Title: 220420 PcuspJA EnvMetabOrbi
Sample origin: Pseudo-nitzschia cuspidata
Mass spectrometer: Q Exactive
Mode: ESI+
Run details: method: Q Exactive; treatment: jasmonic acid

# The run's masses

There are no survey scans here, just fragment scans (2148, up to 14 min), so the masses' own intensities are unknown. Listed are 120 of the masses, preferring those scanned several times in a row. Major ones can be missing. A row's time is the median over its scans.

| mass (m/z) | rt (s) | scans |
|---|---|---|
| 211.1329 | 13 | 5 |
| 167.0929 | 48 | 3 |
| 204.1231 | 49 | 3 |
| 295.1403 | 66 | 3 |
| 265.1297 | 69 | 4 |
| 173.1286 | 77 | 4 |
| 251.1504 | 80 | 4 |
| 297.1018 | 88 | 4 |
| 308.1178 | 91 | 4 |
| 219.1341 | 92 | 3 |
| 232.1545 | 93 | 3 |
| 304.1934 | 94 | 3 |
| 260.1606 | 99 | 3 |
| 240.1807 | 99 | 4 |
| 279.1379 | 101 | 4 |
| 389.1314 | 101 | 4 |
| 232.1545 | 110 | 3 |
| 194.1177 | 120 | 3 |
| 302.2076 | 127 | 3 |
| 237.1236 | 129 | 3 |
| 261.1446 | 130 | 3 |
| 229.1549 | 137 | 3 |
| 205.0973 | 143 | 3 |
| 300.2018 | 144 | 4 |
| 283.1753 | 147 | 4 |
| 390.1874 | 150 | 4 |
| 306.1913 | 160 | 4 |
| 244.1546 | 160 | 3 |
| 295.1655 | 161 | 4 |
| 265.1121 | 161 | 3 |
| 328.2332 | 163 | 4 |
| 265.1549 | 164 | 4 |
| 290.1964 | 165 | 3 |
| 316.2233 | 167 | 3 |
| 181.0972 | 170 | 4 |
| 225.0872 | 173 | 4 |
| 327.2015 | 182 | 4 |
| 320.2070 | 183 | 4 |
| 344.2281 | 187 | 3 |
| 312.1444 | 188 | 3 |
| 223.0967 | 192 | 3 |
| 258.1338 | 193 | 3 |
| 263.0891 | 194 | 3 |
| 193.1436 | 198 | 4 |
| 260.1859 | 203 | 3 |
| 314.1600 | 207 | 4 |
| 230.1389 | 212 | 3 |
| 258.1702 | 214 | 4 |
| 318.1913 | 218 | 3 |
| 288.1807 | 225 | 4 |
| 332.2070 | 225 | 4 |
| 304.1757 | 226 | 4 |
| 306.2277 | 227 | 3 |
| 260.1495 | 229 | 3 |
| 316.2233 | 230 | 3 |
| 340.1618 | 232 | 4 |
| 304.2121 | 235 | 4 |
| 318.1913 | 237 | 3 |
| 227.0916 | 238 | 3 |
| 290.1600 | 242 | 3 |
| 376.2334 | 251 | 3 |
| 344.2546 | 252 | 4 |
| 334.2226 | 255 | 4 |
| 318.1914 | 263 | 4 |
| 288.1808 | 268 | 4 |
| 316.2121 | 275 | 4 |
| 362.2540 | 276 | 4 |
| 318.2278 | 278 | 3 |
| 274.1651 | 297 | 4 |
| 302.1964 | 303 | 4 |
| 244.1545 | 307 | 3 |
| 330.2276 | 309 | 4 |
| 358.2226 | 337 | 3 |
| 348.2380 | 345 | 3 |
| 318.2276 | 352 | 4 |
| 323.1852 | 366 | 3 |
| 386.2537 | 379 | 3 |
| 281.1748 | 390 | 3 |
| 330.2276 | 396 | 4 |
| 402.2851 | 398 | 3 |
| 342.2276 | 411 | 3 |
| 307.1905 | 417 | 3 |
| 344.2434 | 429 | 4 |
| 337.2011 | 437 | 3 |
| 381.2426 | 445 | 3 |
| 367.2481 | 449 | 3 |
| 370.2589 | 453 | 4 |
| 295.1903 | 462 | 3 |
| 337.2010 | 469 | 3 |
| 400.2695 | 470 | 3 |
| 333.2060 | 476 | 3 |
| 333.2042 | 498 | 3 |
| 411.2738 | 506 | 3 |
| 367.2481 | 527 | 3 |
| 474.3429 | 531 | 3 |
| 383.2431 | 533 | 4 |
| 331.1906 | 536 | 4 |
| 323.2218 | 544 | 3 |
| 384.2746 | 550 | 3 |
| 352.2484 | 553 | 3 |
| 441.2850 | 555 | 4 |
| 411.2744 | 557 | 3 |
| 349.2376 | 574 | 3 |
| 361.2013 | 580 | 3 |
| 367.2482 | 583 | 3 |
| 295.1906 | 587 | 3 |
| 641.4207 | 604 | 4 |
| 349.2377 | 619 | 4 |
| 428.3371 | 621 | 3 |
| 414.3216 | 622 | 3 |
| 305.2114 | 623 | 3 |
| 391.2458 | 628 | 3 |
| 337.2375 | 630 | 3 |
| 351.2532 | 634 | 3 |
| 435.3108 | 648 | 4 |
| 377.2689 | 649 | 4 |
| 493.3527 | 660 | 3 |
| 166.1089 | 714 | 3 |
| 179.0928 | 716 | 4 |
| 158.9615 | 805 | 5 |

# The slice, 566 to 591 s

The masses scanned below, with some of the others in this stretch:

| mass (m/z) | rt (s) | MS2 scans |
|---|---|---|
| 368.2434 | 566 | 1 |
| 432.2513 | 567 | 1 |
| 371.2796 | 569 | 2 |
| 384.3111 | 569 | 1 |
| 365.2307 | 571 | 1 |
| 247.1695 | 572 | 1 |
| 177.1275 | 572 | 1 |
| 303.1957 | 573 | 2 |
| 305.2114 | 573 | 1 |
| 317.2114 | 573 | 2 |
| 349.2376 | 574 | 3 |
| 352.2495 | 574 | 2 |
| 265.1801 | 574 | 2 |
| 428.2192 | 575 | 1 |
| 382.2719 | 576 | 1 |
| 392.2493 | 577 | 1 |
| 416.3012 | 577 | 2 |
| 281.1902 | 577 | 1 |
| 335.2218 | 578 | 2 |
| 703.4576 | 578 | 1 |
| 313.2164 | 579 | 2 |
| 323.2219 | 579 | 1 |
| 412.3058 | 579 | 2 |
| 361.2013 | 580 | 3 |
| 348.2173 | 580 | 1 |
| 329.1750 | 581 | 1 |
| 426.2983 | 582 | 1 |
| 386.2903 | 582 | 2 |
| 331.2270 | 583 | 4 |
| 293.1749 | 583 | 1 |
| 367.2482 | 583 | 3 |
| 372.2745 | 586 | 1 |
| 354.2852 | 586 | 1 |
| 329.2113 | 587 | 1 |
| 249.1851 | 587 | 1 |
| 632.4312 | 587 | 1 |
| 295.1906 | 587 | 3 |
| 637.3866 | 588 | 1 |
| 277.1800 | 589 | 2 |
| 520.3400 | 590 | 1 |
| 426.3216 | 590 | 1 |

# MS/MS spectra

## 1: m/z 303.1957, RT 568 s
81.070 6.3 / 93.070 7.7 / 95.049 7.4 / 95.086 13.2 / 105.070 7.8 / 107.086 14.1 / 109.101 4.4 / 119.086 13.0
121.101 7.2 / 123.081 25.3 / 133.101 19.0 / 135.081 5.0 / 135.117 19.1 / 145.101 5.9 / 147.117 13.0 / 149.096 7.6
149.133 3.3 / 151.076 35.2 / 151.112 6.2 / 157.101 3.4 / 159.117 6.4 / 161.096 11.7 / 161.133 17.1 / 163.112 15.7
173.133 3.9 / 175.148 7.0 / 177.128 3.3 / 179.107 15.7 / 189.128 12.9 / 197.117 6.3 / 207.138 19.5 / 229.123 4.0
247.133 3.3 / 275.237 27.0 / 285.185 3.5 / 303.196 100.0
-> The ion is C19H27O3+. Estimated probability 1.00.
Fragment ions:
- 81.070 C6H9+
- 93.070 C7H9+
- 95.049 C6H7O+
- 95.086 C7H11+
- 105.070 C8H9+
- 107.086 C8H11+
- 109.101 C8H13+
- 119.086 C9H11+
- 135.081 C9H11O+
- 135.117 C10H15+
- 145.101 C11H13+
- 147.117 C11H15+
- 149.096 C10H13O+
- 149.133 C11H17+
- 151.076 C9H11O2+
- 151.112 C10H15O+
- 157.101 C12H13+
- 159.117 C12H15+
- 161.096 C11H13O+
- 161.133 C12H17+
- 163.112 C11H15O+
- 173.133 C13H17+
- 175.148 C13H19+
- 177.128 C12H17O+
- 179.107 C11H15O2+
- 189.128 C13H17O+
- 197.117 C11H17O3+
- 207.138 C13H19O2+ (C6H8O lost)
- 229.123 C15H17O2+ (C4H10O lost)
- 247.133 C15H19O3+ (C4H8 lost)
- 285.185 C19H25O2+ (H2O lost)
- 303.196 C19H27O3+ (precursor)

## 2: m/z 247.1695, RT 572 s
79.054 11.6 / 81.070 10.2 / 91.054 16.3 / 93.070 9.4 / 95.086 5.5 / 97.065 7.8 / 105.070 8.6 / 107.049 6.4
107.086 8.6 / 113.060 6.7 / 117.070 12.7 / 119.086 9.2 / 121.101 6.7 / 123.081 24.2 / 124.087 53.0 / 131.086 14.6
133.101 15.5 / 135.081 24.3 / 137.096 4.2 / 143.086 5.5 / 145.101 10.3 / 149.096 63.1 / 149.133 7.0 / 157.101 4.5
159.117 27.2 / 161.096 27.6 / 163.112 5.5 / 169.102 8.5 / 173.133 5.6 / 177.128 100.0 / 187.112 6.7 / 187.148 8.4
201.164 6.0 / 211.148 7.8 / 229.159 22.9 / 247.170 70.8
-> The ion is C16H23O2+. Estimated probability 1.00.
Fragment ions:
- 79.054 C6H7+
- 81.070 C6H9+
- 91.054 C7H7+
- 93.070 C7H9+
- 95.086 C7H11+
- 97.065 C6H9O+
- 105.070 C8H9+
- 107.049 C7H7O+
- 107.086 C8H11+
- 113.060 C6H9O2+
- 117.070 C9H9+
- 119.086 C9H11+
- 131.086 C10H11+
- 135.081 C9H11O+
- 143.086 C11H11+
- 145.101 C11H13+
- 149.096 C10H13O+ (C6H10O lost)
- 149.133 C11H17+ (C5H6O2 lost)
- 157.101 C12H13+ (C4H10O2 lost)
- 159.117 C12H15+ (C4H8O2 lost)
- 161.096 C11H13O+ (C5H10O lost)
- 163.112 C11H15O+ (C5H8O lost)
- 169.102 C13H13+
- 173.133 C13H17+ (C3H6O2 lost)
- 177.128 C12H17O+ (C4H6O lost)
- 187.112 C13H15O+ (C3H8O lost)
- 187.148 C14H19+ (C2H4O2 lost)
- 201.164 C15H21+ (CH2O2 lost)
- 211.148 C16H19+ (2 H2O lost)
- 229.159 C16H21O+ (H2O lost)
- 247.170 C16H23O2+ (precursor)

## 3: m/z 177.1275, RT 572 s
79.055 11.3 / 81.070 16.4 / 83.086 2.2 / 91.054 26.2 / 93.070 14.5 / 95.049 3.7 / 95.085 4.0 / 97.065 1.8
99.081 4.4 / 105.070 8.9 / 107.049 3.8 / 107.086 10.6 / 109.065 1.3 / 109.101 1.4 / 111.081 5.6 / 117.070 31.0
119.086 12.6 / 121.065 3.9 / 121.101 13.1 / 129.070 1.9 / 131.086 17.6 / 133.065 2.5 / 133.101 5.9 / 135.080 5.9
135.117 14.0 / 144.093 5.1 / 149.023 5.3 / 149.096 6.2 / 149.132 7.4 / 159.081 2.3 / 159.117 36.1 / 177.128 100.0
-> The ion is C12H17O+. Estimated probability 1.00.
Fragment ions:
- 79.055 C6H7+ (C6H10O lost)
- 81.070 C6H9+ (C6H8O lost)
- 83.086 C6H11+ (C6H6O lost)
- 91.054 C7H7+ (C5H10O lost)
- 93.070 C7H9+ (C5H8O lost)
- 95.049 C6H7O+ (C6H10 lost)
- 95.085 C7H11+ (C5H6O lost)
- 97.065 C6H9O+ (C6H8 lost)
- 99.081 C6H11O+ (C6H6 lost)
- 105.070 C8H9+ (C4H8O lost)
- 107.049 C7H7O+ (C5H10 lost)
- 107.086 C8H11+ (C4H6O lost)
- 111.081 C7H11O+ (C5H6 lost)
- 117.070 C9H9+ (C3H8O lost)
- 119.086 C9H11+ (C3H6O lost)
- 121.065 C8H9O+ (C4H8 lost)
- 129.070 C10H9+
- 131.086 C10H11+ (C2H6O lost)
- 133.065 C9H9O+ (C3H8 lost)
- 135.080 C9H11O+ (C3H6 lost)
- 135.117 C10H15+ (C2H2O lost)
- 144.093 C11H12+•
- 149.096 C10H13O+ (C2H4 lost)
- 149.132 C11H17+ (CO lost)
- 159.117 C12H15+ (H2O lost)
- 177.128 C12H17O+ (precursor)

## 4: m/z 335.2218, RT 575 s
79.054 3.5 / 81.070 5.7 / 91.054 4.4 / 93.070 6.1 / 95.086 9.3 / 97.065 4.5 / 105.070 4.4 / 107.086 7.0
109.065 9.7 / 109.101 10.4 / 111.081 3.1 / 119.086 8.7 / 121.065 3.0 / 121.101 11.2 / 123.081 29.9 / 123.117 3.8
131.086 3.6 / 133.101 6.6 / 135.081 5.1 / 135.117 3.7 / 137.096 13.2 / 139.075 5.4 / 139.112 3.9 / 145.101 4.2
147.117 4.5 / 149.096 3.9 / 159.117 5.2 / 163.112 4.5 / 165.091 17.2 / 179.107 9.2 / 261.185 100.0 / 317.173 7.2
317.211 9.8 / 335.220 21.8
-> The ion is C20H31O4+. Estimated probability 1.00.
Fragment ions:
- 81.070 C6H9+
- 91.054 C7H7+
- 93.070 C7H9+
- 95.086 C7H11+
- 97.065 C6H9O+
- 105.070 C8H9+
- 107.086 C8H11+
- 109.065 C7H9O+
- 109.101 C8H13+
- 119.086 C9H11+
- 135.081 C9H11O+
- 139.075 C8H11O2+
- 145.101 C11H13+
- 147.117 C11H15+
- 159.117 C12H15+
- 163.112 C11H15O+
- 165.091 C10H13O2+
- 179.107 C11H15O2+
- 261.185 C17H25O2+ (C3H6O2 lost)
- 317.211 C20H29O3+ (H2O lost)
- 335.220 C20H31O4+ (precursor)

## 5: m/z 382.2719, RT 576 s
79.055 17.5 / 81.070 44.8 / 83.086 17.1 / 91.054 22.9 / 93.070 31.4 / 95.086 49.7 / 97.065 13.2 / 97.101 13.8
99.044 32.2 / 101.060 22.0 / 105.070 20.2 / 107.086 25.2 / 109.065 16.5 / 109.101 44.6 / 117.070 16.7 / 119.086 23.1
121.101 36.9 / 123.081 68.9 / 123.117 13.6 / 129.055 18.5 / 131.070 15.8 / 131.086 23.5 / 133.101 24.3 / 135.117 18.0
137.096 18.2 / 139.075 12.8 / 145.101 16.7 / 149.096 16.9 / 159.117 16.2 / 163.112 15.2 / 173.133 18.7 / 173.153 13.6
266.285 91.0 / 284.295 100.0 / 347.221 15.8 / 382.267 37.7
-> Mass differences fit H3PO4 to 284.295. By mass alone: 173.153 C10H21O2+, 173.133 C13H17+, 163.112 C11H15O+, 159.117 C12H15+, 149.096 C10H13O+, 145.101 C11H13+, 139.075 C8H11O2+, 135.117 C10H15+, 131.086 C10H11+, 131.070 C6H11O3+, 129.055 C6H9O3+, 123.117 C9H15+, 119.086 C9H11+, 117.070 C9H9+, 109.101 C8H13+, 109.065 C7H9O+, 107.086 C8H11+, 105.070 C8H9+, 101.060 C5H9O2+, 99.044 C5H7O2+, 97.101 C7H13+, 97.065 C6H9O+, 95.086 C7H11+, 93.070 C7H9+, 91.054 C7H7+, 83.086 C6H11+, 81.070 C6H9+, 79.055 C6H7+. Ranked ion formulas (unconfirmed): C18H41NO5P+, score 0.42. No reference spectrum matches.

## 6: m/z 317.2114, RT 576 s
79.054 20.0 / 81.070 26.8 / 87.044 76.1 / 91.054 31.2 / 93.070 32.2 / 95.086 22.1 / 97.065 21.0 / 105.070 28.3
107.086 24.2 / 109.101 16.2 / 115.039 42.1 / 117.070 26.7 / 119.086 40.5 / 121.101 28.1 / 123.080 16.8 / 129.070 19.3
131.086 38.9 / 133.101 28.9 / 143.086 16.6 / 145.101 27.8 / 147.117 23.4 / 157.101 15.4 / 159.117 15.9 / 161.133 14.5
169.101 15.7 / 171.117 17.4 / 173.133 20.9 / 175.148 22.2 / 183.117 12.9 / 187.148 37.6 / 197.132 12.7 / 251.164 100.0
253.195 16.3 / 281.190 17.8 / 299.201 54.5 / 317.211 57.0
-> The ion is C20H29O3+. Estimated probability 1.00.
Fragment ions:
- 79.054 C6H7+
- 81.070 C6H9+
- 87.044 C4H7O2+
- 91.054 C7H7+
- 93.070 C7H9+
- 95.086 C7H11+
- 97.065 C6H9O+
- 105.070 C8H9+
- 107.086 C8H11+
- 109.101 C8H13+
- 115.039 C5H7O3+
- 117.070 C9H9+
- 119.086 C9H11+
- 129.070 C10H9+
- 131.086 C10H11+
- 143.086 C11H11+
- 145.101 C11H13+
- 147.117 C11H15+
- 157.101 C12H13+
- 159.117 C12H15+
- 161.133 C12H17+
- 169.101 C13H13+
- 171.117 C13H15+
- 173.133 C13H17+
- 175.148 C13H19+
- 183.117 C14H15+
- 187.148 C14H19+
- 197.132 C15H17+
- 251.164 C15H23O3+ (C5H6 lost)
- 253.195 C19H25+ (CH2O2 + H2O lost)
- 281.190 C20H25O+ (2 H2O lost)
- 299.201 C20H27O2+ (H2O lost)
- 317.211 C20H29O3+ (precursor)

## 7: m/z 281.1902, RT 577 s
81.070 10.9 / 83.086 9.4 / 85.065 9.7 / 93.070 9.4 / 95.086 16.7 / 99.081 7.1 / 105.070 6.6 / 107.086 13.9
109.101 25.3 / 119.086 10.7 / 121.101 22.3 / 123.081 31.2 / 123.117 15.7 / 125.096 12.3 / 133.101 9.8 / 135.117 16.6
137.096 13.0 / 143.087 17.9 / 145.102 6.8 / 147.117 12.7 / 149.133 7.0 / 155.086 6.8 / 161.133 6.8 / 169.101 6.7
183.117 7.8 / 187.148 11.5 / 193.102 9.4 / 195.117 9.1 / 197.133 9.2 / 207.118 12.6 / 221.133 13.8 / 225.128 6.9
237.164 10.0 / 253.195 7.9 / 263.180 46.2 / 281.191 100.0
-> The ion is C20H25O+. Estimated probability 1.00.
Fragment ions:
- 81.070 C6H9+
- 83.086 C6H11+
- 85.065 C5H9O+
- 93.070 C7H9+
- 95.086 C7H11+
- 99.081 C6H11O+
- 105.070 C8H9+
- 107.086 C8H11+
- 109.101 C8H13+
- 119.086 C9H11+
- 123.117 C9H15+
- 125.096 C8H13O+
- 135.117 C10H15+
- 145.102 C11H13+
- 147.117 C11H15+
- 149.133 C11H17+
- 155.086 C12H11+
- 161.133 C12H17+
- 169.101 C13H13+
- 183.117 C14H15+ (C6H10O lost)
- 187.148 C14H19+ (C6H6O lost)
- 193.102 C15H13+ (C5H12O lost)
- 195.117 C15H15+ (C5H10O lost)
- 197.133 C15H17+ (C5H8O lost)
- 207.118 C16H15+ (C4H10O lost)
- 221.133 C17H17+ (C3H8O lost)
- 225.128 C16H17O+ (C4H8 lost)
- 237.164 C18H21+ (C2H4O lost)
- 253.195 C19H25+ (CO lost)
- 263.180 C20H23+ (H2O lost)
- 281.191 C20H25O+ (precursor)

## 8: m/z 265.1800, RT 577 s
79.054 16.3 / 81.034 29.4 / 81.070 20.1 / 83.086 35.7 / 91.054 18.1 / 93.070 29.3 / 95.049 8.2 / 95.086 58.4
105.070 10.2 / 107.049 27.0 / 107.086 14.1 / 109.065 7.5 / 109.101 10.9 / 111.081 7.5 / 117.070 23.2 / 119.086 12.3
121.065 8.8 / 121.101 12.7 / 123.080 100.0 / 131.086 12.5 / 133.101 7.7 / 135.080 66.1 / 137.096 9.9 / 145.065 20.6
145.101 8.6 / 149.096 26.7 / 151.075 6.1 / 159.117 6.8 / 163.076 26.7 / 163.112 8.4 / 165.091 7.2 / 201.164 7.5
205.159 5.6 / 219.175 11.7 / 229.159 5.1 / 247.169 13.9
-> The ion is C16H25O3+. Estimated probability 1.00.
Fragment ions:
- 79.054 C6H7+
- 81.034 C5H5O+
- 81.070 C6H9+
- 83.086 C6H11+
- 91.054 C7H7+
- 93.070 C7H9+
- 95.049 C6H7O+
- 95.086 C7H11+
- 105.070 C8H9+
- 107.049 C7H7O+
- 107.086 C8H11+
- 109.065 C7H9O+
- 109.101 C8H13+
- 111.081 C7H11O+
- 117.070 C9H9+
- 119.086 C9H11+
- 121.065 C8H9O+
- 131.086 C10H11+
- 135.080 C9H11O+
- 145.065 C10H9O+
- 145.101 C11H13+
- 149.096 C10H13O+
- 151.075 C9H11O2+
- 159.117 C12H15+
- 163.076 C10H11O2+
- 163.112 C11H15O+
- 165.091 C10H13O2+
- 201.164 C15H21+ (CH2O2 + H2O lost)
- 205.159 C14H21O+ (C2H4O2 lost)
- 219.175 C15H23O+ (CH2O2 lost)
- 229.159 C16H21O+ (2 H2O lost)
- 247.169 C16H23O2+ (H2O lost)

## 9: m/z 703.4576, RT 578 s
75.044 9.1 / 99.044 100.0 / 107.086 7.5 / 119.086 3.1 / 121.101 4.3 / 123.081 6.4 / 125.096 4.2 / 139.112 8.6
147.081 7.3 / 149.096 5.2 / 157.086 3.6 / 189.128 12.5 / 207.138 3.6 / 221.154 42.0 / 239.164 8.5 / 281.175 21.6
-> Ranked ion formulas (unconfirmed): C44H63O7+, score 0.79. Top candidate: [M+H]+ of C44H62O7. If C44H63O7+: assigned product ions: 281.175 C16H25O4+, 239.164 C14H23O3+, 221.154 C14H21O2+, 189.128 C13H17O+, 149.096 C10H13O+, 147.081 C10H11O+, 139.112 C9H15O+, 125.096 C8H13O+, 107.086 C8H11+, 99.044 C5H7O2+, 75.044 C3H7O2+. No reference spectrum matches.

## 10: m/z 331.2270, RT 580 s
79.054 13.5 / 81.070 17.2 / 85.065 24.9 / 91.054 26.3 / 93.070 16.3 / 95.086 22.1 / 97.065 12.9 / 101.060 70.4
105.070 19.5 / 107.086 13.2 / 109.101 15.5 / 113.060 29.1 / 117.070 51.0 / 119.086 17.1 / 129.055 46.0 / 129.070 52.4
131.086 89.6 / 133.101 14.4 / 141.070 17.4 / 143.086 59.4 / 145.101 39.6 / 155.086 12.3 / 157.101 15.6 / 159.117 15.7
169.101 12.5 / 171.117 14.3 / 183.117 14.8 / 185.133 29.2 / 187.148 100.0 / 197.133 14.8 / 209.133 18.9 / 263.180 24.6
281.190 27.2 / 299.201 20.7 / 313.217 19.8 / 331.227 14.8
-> The ion is C21H31O3+. Estimated probability 1.00.
Fragment ions:
- 79.054 C6H7+
- 81.070 C6H9+
- 85.065 C5H9O+
- 91.054 C7H7+
- 93.070 C7H9+
- 95.086 C7H11+
- 97.065 C6H9O+
- 101.060 C5H9O2+
- 105.070 C8H9+
- 107.086 C8H11+
- 109.101 C8H13+
- 113.060 C6H9O2+
- 117.070 C9H9+
- 119.086 C9H11+
- 129.055 C6H9O3+
- 129.070 C10H9+
- 131.086 C10H11+
- 141.070 C11H9+
- 143.086 C11H11+
- 145.101 C11H13+
- 155.086 C12H11+
- 157.101 C12H13+
- 159.117 C12H15+
- 169.101 C13H13+
- 171.117 C13H15+
- 183.117 C14H15+
- 185.133 C14H17+
- 187.148 C14H19+
- 197.133 C15H17+
- 263.180 C20H23+
- 281.190 C20H25O+
- 299.201 C20H27O2+ (CH4O lost)
- 313.217 C21H29O2+ (H2O lost)
- 331.227 C21H31O3+ (precursor)

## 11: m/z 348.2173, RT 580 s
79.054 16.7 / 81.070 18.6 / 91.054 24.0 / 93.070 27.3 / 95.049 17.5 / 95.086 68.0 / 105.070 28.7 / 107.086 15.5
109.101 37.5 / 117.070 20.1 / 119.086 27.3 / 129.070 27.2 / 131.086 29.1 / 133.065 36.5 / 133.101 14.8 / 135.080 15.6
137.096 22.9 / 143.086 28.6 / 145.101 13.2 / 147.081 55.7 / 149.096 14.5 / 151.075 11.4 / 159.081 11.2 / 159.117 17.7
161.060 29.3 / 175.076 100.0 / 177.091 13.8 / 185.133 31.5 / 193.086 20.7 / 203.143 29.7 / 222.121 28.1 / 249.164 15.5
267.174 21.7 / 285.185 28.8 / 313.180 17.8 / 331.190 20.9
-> Ion C20H30NO4+, likely [M+NH4]+ of C20H26O4; structure open. Estimated probability 0.93.
Structure candidates for C20H26O4 [M+NH4]+, most likely first:
- C=C1C(=O)OC2C=C(C)CCC=C(C)CCC3OC3(C)C(=O)CC12, p=0.07
- CC(=CC1C(=O)C(C)=CC1O)CCC=C(C)C1CC=C(C)C(=O)O1, p=0.05
- other, p=0.88
Fragment ions:
- 79.054 C6H7+
- 81.070 C6H9+
- 91.054 C7H7+
- 93.070 C7H9+
- 95.049 C6H7O+
- 95.086 C7H11+
- 105.070 C8H9+
- 107.086 C8H11+
- 109.101 C8H13+
- 117.070 C9H9+
- 119.086 C9H11+
- 129.070 C10H9+
- 131.086 C10H11+
- 133.065 C9H9O+
- 135.080 C9H11O+
- 143.086 C11H11+
- 145.101 C11H13+
- 147.081 C10H11O+
- 149.096 C10H13O+
- 151.075 C9H11O2+
- 159.081 C11H11O+
- 159.117 C12H15+
- 161.060 C10H9O2+
- 175.076 C11H11O2+
- 177.091 C11H13O2+
- 185.133 C14H17+
- 193.086 C11H13O3+
- 203.143 C14H19O+
- 249.164 C19H21+
- 267.174 C19H23O+
- 285.185 C19H25O2+ (CH5NO2 lost)
- 313.180 C20H25O3+ (H2O + NH3 lost)
- 331.190 C20H27O4+ (NH3 lost)

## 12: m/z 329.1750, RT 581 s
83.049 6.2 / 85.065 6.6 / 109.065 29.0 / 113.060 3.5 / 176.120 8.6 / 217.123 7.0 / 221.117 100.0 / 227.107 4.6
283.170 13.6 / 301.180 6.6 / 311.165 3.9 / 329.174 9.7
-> The ion is C20H25O4+. Estimated probability 1.00.
Fragment ions:
- 83.049 C5H7O+
- 85.065 C5H9O+
- 109.065 C7H9O+
- 217.123 C14H17O2+
- 221.117 C13H17O3+
- 227.107 C15H15O2+
- 283.170 C19H23O2+ (CH2O2 lost)
- 301.180 C19H25O3+ (CO lost)
- 329.174 C20H25O4+ (precursor)

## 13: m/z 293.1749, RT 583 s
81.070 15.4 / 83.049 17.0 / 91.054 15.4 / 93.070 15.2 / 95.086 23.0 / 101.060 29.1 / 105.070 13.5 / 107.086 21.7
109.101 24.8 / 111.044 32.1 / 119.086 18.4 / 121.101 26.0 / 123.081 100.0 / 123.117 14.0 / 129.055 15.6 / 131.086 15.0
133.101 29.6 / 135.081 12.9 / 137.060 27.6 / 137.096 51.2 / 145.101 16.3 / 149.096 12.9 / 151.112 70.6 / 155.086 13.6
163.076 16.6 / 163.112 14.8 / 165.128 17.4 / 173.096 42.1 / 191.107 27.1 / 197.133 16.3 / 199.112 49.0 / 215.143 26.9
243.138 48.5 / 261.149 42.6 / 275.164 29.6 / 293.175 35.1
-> The ion is C17H25O4+. Estimated probability 0.99.
Fragment ions:
- 81.070 C6H9+
- 83.049 C5H7O+
- 91.054 C7H7+
- 93.070 C7H9+
- 95.086 C7H11+
- 101.060 C5H9O2+
- 105.070 C8H9+
- 107.086 C8H11+
- 109.101 C8H13+
- 111.044 C6H7O2+
- 119.086 C9H11+
- 123.117 C9H15+
- 129.055 C6H9O3+
- 131.086 C10H11+
- 135.081 C9H11O+
- 137.060 C8H9O2+
- 145.101 C11H13+
- 149.096 C10H13O+
- 151.112 C10H15O+
- 155.086 C12H11+
- 163.076 C10H11O2+
- 163.112 C11H15O+
- 165.128 C11H17O+
- 173.096 C12H13O+
- 191.107 C12H15O2+
- 197.133 C15H17+
- 199.112 C14H15O+
- 215.143 C15H19O+ (C2H6O3 lost)
- 243.138 C16H19O2+
- 261.149 C16H21O3+ (CH4O lost)
- 275.164 C17H23O3+ (H2O lost)
- 293.175 C17H25O4+ (precursor)

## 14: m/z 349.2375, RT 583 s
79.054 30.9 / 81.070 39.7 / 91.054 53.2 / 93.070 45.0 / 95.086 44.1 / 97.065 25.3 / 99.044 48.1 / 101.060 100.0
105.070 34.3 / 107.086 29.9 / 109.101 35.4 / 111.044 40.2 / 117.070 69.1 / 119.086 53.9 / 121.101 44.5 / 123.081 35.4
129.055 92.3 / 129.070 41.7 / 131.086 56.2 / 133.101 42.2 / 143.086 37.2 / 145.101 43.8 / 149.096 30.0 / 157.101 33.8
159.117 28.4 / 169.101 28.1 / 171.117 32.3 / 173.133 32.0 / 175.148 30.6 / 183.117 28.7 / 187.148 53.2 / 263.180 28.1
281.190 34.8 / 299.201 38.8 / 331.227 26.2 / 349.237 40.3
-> The ion is C21H33O4+. Estimated probability 1.00.
Fragment ions:
- 79.054 C6H7+
- 81.070 C6H9+
- 91.054 C7H7+
- 93.070 C7H9+
- 95.086 C7H11+
- 97.065 C6H9O+
- 99.044 C5H7O2+
- 101.060 C5H9O2+
- 105.070 C8H9+
- 107.086 C8H11+
- 109.101 C8H13+
- 111.044 C6H7O2+
- 117.070 C9H9+
- 119.086 C9H11+
- 129.055 C6H9O3+
- 129.070 C10H9+
- 131.086 C10H11+
- 143.086 C11H11+
- 145.101 C11H13+
- 149.096 C10H13O+
- 157.101 C12H13+
- 159.117 C12H15+
- 169.101 C13H13+
- 171.117 C13H15+
- 173.133 C13H17+
- 175.148 C13H19+
- 183.117 C14H15+
- 187.148 C14H19+
- 263.180 C20H23+
- 281.190 C20H25O+
- 299.201 C20H27O2+
- 331.227 C21H31O3+ (H2O lost)
- 349.237 C21H33O4+ (precursor)

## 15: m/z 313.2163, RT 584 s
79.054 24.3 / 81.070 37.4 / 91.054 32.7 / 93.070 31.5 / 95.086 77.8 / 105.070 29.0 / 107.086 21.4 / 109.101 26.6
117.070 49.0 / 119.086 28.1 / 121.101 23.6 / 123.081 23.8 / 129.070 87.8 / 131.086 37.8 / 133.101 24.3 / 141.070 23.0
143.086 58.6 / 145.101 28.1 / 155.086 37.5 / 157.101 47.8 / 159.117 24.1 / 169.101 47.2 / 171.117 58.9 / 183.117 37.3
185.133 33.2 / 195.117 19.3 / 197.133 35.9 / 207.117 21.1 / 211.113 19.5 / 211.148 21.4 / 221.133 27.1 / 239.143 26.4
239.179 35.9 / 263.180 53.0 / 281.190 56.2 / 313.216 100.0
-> The ion is C21H29O2+. Estimated probability 1.00.
Fragment ions:
- 79.054 C6H7+
- 81.070 C6H9+
- 91.054 C7H7+
- 93.070 C7H9+
- 95.086 C7H11+
- 105.070 C8H9+
- 107.086 C8H11+
- 109.101 C8H13+
- 117.070 C9H9+
- 119.086 C9H11+
- 129.070 C10H9+
- 131.086 C10H11+
- 141.070 C11H9+
- 143.086 C11H11+
- 145.101 C11H13+
- 155.086 C12H11+
- 157.101 C12H13+
- 159.117 C12H15+
- 169.101 C13H13+
- 171.117 C13H15+
- 183.117 C14H15+
- 185.133 C14H17+
- 195.117 C15H15+
- 197.133 C15H17+
- 211.113 C15H15O+
- 211.148 C16H19+
- 239.143 C17H19O+ (C4H10O lost)
- 239.179 C18H23+ (C3H6O2 lost)
- 263.180 C20H23+
- 281.190 C20H25O+ (CH4O lost)
- 313.216 C21H29O2+ (precursor)

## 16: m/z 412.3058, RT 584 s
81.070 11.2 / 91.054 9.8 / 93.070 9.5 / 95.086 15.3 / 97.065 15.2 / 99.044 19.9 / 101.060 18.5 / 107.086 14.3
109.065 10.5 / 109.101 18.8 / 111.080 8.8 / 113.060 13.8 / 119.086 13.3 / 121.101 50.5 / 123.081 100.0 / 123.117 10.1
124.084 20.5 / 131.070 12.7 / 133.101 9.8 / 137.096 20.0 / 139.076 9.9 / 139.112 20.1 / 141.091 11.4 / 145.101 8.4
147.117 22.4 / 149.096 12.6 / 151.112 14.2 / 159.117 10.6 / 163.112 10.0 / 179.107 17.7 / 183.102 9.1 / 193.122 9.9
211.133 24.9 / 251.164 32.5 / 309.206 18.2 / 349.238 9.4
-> Ion C23H42NO5+, likely [M+NH4]+ of C23H38O5; structure open. Estimated probability 0.83.
Fragment ions:
- 81.070 C6H9+
- 91.054 C7H7+
- 93.070 C7H9+
- 95.086 C7H11+
- 97.065 C6H9O+
- 99.044 C5H7O2+
- 101.060 C5H9O2+
- 107.086 C8H11+
- 109.065 C7H9O+
- 109.101 C8H13+
- 111.080 C7H11O+
- 113.060 C6H9O2+
- 119.086 C9H11+
- 123.117 C9H15+
- 131.070 C6H11O3+
- 139.076 C8H11O2+
- 139.112 C9H15O+
- 141.091 C8H13O2+
- 145.101 C11H13+
- 147.117 C11H15+
- 149.096 C10H13O+
- 151.112 C10H15O+
- 159.117 C12H15+
- 163.112 C11H15O+
- 179.107 C11H15O2+
- 183.102 C10H15O3+
- 193.122 C12H17O2+
- 211.133 C12H19O3+
- 251.164 C15H23O3+
- 309.206 C18H29O4+
- 349.238 C21H33O4+

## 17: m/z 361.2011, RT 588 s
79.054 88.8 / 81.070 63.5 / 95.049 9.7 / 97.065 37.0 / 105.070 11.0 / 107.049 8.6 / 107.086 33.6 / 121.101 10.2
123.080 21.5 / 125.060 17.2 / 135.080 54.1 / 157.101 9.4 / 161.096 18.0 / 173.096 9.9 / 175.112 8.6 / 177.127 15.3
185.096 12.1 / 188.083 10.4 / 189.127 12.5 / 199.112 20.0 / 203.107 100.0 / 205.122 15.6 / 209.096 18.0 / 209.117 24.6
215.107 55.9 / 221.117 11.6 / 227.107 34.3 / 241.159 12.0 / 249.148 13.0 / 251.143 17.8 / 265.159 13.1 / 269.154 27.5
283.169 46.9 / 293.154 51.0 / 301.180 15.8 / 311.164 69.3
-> The ion is C21H29O5+. Estimated probability 1.00.
Fragment ions:
- 79.054 C6H7+
- 81.070 C6H9+
- 95.049 C6H7O+
- 97.065 C6H9O+
- 105.070 C8H9+
- 107.049 C7H7O+
- 107.086 C8H11+
- 125.060 C7H9O2+
- 135.080 C9H11O+
- 157.101 C12H13+
- 161.096 C11H13O+
- 173.096 C12H13O+
- 175.112 C12H15O+
- 177.127 C12H17O+
- 185.096 C13H13O+
- 188.083 C12H12O2+•
- 189.127 C13H17O+
- 199.112 C14H15O+
- 203.107 C13H15O2+
- 205.122 C13H17O2+
- 209.117 C12H17O3+
- 215.107 C14H15O2+
- 221.117 C13H17O3+
- 227.107 C15H15O2+
- 241.159 C17H21O+
- 249.148 C15H21O3+
- 251.143 C18H19O+
- 265.159 C19H21O+
- 269.154 C18H21O2+ (C3H8O3 lost)
- 283.169 C19H23O2+ (C2H6O3 lost)
- 293.154 C20H21O2+
- 301.180 C19H25O3+ (C2H4O2 lost)
- 311.164 C20H23O3+

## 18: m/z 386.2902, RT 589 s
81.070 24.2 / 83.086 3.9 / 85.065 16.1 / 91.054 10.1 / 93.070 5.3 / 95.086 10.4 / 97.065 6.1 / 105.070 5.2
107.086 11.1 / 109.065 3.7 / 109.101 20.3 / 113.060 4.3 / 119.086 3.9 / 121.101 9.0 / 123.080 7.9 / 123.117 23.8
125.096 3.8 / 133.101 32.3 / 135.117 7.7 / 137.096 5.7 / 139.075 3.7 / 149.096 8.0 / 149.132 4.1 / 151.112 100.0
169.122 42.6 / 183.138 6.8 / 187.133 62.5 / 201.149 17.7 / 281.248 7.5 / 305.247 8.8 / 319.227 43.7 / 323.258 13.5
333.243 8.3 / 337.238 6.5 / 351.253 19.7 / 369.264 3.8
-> The ion is C21H40NO5+. Estimated probability 0.99.
Fragment ions:
- 81.070 C6H9+
- 85.065 C5H9O+
- 91.054 C7H7+
- 93.070 C7H9+
- 95.086 C7H11+
- 97.065 C6H9O+
- 105.070 C8H9+
- 107.086 C8H11+
- 109.101 C8H13+
- 113.060 C6H9O2+
- 123.117 C9H15+
- 135.117 C10H15+
- 149.096 C10H13O+
- 149.132 C11H17+
- 151.112 C10H15O+
- 169.122 C10H17O2+
- 183.138 C11H19O2+
- 187.133 C10H19O3+
- 201.149 C11H21O3+
- 281.248 C18H33O2+
- 305.247 C20H33O2+
- 319.227 C20H31O3+
- 323.258 C20H35O3+ (CH5NO2 lost)
- 333.243 C21H33O3+ (2 H2O + NH3 lost)
- 337.238 C20H33O4+
- 351.253 C21H35O4+ (H2O + NH3 lost)

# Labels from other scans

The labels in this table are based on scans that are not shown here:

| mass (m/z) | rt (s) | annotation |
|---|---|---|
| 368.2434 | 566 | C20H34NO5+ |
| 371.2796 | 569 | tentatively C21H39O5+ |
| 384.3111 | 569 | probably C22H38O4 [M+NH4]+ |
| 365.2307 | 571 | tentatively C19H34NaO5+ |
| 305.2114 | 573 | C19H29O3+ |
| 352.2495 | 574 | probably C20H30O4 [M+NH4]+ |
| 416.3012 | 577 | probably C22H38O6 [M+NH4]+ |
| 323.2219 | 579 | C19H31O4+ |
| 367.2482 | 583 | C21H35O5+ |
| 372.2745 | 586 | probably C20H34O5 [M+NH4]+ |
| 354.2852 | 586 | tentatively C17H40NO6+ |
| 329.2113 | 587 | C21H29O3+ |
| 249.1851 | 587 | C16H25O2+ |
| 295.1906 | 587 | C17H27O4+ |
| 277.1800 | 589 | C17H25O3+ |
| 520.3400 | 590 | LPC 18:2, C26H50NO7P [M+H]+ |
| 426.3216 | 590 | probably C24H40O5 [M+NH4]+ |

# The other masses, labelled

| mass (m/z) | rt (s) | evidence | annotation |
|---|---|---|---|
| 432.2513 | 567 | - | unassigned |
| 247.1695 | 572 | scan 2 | C16H23O2+ |
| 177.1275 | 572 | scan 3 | C12H17O+ |
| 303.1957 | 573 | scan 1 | C19H27O3+ |
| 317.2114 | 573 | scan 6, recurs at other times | C20H29O3+ (perhaps background, or a peak's tail) |
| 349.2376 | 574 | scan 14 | C21H33O4+ |
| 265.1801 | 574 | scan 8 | C16H25O3+ |
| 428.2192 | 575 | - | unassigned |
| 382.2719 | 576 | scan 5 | unassigned |
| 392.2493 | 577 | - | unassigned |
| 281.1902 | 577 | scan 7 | C20H25O+ |
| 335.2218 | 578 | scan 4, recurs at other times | C20H31O4+ (perhaps background, or a peak's tail) |
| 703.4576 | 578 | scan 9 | unassigned |
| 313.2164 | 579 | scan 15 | C21H29O2+ |
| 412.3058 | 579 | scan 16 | probably C23H38O5 [M+NH4]+ |
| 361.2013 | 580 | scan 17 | C21H29O5+ |
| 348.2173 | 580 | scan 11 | probably C20H26O4 [M+NH4]+ |
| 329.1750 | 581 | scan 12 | C20H25O4+ |
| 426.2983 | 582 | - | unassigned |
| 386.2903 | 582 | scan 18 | C21H40NO5+ |
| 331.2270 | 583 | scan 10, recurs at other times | C21H31O3+ (perhaps background, or a peak's tail) |
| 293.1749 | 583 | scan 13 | C17H25O4+ |
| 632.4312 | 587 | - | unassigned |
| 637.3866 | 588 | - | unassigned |